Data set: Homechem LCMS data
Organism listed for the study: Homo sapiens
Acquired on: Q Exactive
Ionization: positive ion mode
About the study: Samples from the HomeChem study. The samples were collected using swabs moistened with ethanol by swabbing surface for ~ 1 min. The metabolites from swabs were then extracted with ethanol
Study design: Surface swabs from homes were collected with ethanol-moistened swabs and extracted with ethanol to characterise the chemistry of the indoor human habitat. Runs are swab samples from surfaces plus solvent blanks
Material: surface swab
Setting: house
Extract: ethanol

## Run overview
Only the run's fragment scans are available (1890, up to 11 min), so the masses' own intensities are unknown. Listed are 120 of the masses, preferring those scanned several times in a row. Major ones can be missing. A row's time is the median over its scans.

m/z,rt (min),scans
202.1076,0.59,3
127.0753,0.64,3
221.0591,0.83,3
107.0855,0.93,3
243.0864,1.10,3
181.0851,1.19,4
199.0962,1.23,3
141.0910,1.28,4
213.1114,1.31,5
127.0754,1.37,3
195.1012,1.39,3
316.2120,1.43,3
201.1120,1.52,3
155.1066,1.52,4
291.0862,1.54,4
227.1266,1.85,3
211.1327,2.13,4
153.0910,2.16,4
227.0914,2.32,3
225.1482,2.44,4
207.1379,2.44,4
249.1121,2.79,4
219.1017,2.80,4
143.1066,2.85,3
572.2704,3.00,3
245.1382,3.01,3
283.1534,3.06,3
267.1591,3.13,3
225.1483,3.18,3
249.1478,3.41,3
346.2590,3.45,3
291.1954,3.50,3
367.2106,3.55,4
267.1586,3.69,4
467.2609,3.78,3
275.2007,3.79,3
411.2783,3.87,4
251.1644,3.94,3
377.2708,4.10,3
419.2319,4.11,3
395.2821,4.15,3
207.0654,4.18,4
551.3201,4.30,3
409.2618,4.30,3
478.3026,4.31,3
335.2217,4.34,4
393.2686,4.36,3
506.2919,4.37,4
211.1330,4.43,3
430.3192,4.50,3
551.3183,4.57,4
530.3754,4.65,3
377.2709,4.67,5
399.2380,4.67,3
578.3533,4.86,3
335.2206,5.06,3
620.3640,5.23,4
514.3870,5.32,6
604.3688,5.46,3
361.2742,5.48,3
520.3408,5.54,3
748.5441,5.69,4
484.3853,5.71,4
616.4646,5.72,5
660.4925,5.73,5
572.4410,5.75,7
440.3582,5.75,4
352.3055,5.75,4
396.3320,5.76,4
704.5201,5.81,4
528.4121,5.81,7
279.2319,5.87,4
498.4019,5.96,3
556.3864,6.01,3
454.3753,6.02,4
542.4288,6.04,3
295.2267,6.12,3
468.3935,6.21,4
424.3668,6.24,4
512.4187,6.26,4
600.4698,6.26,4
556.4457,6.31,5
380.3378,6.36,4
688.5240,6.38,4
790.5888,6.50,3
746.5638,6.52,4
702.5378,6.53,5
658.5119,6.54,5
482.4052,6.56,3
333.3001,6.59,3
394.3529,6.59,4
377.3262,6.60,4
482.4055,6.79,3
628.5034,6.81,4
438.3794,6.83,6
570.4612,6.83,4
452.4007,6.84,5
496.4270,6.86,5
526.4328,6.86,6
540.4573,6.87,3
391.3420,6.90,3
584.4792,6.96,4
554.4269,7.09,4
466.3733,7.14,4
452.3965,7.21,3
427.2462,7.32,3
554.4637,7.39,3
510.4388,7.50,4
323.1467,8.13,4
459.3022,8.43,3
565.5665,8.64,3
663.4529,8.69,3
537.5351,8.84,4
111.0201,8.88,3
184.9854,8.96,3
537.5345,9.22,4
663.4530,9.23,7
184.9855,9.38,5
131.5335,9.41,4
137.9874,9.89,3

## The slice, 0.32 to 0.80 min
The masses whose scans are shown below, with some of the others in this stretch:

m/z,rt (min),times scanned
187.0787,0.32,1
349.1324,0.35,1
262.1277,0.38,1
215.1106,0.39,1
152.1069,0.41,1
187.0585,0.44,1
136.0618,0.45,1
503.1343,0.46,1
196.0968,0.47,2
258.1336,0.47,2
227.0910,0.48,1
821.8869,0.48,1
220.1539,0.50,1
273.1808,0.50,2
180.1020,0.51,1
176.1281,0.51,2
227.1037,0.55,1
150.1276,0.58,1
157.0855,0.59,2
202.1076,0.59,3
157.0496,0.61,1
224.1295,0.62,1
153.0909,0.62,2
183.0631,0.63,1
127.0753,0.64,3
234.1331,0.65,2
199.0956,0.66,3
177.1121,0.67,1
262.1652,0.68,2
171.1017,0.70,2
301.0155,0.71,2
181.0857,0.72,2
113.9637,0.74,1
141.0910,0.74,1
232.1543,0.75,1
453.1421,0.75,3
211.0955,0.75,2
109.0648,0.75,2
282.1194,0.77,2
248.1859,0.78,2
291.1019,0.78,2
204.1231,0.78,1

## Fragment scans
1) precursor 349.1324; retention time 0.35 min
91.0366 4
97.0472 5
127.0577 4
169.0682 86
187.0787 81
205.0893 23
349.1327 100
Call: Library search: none. Formula: undetermined. Losses from the precursor: C6H10O5 to 187.0787, C6H12O6 to 169.0682.

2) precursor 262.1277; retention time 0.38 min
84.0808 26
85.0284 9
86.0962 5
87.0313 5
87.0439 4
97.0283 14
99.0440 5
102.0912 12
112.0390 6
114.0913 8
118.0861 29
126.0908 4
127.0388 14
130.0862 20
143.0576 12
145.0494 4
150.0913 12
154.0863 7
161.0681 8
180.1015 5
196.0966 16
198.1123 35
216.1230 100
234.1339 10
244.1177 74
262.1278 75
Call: Composition C11H20NO6+; not identified further. Class: Carboxylic acids and derivatives.

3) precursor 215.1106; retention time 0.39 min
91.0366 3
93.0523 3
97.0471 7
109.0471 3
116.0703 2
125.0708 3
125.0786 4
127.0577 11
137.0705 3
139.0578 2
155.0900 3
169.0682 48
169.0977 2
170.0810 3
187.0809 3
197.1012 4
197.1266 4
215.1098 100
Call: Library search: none. Formula candidates: C11H19O2S+ 0.15. Losses from the precursor: C2H6O to 169.0682.

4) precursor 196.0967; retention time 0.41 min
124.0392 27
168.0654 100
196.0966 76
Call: Fragment formulas: 168.0654 C8H10NO3+, 124.0392 C6H6NO2+. Ion C10H14NO3+, likely [M]+ of C10H14NO3; structure open.
Candidates for C10H14NO3 [M]+, with the chance of each: CCOC(=O)c1ccc[n+](CCO)c1 (in silico) 0.17 | CCOC(=O)c1cc[n+](CCO)cc1 (in silico) 0.04 | other 0.79

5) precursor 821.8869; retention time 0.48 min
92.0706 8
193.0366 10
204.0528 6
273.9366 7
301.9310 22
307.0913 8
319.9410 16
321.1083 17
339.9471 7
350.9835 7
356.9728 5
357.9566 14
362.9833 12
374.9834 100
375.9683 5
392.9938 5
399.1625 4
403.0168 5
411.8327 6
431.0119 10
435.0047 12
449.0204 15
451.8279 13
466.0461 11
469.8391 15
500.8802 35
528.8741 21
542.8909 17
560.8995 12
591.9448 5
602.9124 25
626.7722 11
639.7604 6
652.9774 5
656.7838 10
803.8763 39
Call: Composition C30H19Br2ClF3N3NaO6S+; not identified further.

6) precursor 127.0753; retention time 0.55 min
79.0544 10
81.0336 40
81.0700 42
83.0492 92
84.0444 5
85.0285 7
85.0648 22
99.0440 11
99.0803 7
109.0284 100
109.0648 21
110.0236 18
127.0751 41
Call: Ion C7H11O2+, likely [M+H]+ of C7H10O2; structure open.
Candidates for C7H10O2 [M+H]+, with the chance of each: 2-oxohept-3-enal, CCCC=CC(=O)C=O 0.08 | 5-propylfuran-3-one, CCCC1=CC(=O)CO1 0.06 | 2-propylbut-2-enedial, CCCC(C=O)=CC=O 0.04 | 4-oxohept-2-enal, CCCC(=O)C=CC=O 0.04 | other 0.78

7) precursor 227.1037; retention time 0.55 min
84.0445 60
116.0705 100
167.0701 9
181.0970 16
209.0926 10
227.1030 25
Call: Fragments: 209.0926 C10H13N2O3+, 181.0970 C9H13N2O2+, 116.0705 C5H10NO2+, 84.0445 C4H6NO+. Formula C10H14N2O4, ion [M+H]+. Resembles PyroGlu-Pro (O=C1CCC(C(=O)N2CCCC2C(=O)O)N1) but not peak for peak; possibly an isomer.

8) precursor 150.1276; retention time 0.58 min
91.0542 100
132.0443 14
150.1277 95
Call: Composition C10H16N+; not identified further. Class: Benzene and substituted derivatives.

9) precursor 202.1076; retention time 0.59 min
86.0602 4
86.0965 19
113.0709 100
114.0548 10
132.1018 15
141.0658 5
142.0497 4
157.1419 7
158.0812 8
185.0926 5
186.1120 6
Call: Ion formula probably C9H16NO4+. Much of the strong signal is not assigned to this ion.

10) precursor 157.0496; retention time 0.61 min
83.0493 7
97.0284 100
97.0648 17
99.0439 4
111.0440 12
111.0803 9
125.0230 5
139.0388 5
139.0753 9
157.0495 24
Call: Ion C7H9O4+, likely [M+H]+ of C7H8O4; structure open.

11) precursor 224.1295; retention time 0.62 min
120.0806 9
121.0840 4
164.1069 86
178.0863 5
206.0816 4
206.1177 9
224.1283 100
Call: Composition C12H18NO3+; not identified further.

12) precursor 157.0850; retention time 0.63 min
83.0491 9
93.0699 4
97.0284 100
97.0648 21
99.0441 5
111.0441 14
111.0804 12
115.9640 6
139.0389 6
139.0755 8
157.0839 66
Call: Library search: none. Formula: undetermined. Losses from the precursor: CH2O2 to 111.0804, C2H6O to 111.0441, C2H4O2 to 97.0648. Fragments with one fitting formula: 111.0804 C7H11O+, 111.0441 C6H7O2+, 97.0648 C6H9O+, 97.0284 C5H5O2+, 83.0491 C5H7O+.

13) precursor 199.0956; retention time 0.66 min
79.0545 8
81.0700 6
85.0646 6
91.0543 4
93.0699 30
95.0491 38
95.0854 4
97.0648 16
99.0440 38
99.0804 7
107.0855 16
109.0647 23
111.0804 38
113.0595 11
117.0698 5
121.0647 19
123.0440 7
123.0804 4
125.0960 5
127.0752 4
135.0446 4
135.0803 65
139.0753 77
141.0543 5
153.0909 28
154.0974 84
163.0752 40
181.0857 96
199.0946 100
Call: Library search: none. Formula: undetermined. Losses from the precursor: H2O to 181.0857, 2 H2O to 163.0752, CH2O2 to 153.0909, C2H4O2 to 139.0753. Fragments with one fitting formula: 154.0974 C7H12N3O+, 111.0804 C7H11O+, 99.0440 C5H7O2+, 95.0491 C6H7O+, 93.0699 C7H9+.

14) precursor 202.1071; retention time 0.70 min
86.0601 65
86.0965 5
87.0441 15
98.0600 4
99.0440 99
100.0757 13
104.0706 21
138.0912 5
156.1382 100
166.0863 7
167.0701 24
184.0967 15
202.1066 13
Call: Ion formula probably C9H16NO4+.

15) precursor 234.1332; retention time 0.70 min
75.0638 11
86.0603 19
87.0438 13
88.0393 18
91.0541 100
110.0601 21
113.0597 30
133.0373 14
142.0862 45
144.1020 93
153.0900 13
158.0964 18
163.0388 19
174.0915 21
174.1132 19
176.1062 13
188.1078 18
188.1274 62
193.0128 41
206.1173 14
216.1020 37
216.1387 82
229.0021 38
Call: Composition C10H20NO5+; not identified further. A better scan would help confirm this.

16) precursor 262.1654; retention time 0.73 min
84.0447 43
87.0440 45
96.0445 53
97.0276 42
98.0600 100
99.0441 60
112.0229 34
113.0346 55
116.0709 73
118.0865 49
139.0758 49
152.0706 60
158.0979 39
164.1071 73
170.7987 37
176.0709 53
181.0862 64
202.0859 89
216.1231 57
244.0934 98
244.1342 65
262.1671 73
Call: Ion C12H24NO5+, likely [M+H]+ of C12H23NO5; structure open. A better scan would help confirm this.

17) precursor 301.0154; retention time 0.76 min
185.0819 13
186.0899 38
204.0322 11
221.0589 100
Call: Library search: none. Formula candidates: C10H10ClN4O3S+ 0.42. Losses from the precursor: SO3 to 221.0589.

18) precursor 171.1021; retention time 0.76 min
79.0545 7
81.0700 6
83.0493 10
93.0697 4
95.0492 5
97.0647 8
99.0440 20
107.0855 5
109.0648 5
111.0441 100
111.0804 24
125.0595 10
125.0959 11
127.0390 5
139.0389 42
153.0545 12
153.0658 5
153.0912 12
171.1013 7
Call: Peaks explained: 153.0912 C9H13O2+, 111.0804 C7H11O+, 111.0441 C6H7O2+, 99.0440 C5H7O2+. Ion C9H15O3+, likely [M+H]+ of C9H14O3; structure open.

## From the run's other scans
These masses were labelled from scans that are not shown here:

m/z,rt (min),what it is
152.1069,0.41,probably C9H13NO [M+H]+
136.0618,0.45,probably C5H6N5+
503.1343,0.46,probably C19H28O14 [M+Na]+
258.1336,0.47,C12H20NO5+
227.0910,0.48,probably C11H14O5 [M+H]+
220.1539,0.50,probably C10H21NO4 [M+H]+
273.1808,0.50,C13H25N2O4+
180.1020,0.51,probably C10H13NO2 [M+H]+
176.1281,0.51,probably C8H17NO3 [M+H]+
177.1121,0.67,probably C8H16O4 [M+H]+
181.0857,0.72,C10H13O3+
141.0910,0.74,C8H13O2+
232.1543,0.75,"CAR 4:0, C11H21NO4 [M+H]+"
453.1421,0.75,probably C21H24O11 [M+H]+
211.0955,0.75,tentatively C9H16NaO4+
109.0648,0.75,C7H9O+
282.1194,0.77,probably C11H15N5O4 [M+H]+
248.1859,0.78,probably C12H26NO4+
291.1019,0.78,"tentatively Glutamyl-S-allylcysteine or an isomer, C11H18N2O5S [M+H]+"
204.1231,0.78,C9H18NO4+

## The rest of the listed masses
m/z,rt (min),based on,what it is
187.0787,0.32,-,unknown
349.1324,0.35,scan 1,unknown
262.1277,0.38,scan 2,C11H20NO6+
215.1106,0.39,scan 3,unknown
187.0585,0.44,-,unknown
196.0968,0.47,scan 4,probably C10H14NO3 [M]+
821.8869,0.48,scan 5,C30H19Br2ClF3N3NaO6S+
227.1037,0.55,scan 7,"tentatively PyroGlu-Pro or an isomer, C10H14N2O4 [M+H]+"
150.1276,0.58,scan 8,C10H16N+
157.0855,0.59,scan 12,unknown
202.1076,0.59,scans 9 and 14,tentatively C9H16NO4+ (the spectrum may be mixed)
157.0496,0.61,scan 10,probably C7H8O4 [M+H]+
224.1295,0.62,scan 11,C12H18NO3+
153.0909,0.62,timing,probably [M+H-H2O]+ of the molecule that gives 171.1017 (C9H14O3)
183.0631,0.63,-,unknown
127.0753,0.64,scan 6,probably C7H10O2 [M+H]+
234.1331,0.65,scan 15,probably C10H20NO5+
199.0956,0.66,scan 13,unknown
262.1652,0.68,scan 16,probably C12H23NO5 [M+H]+
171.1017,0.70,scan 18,probably C9H14O3 [M+H]+
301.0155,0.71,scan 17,unknown
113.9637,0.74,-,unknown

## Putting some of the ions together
- At 0.70 min, 2 masses probably come from one molecule, C9H14O3: 171.1017 [M+H]+ and 153.0909 [M+H-H2O]+.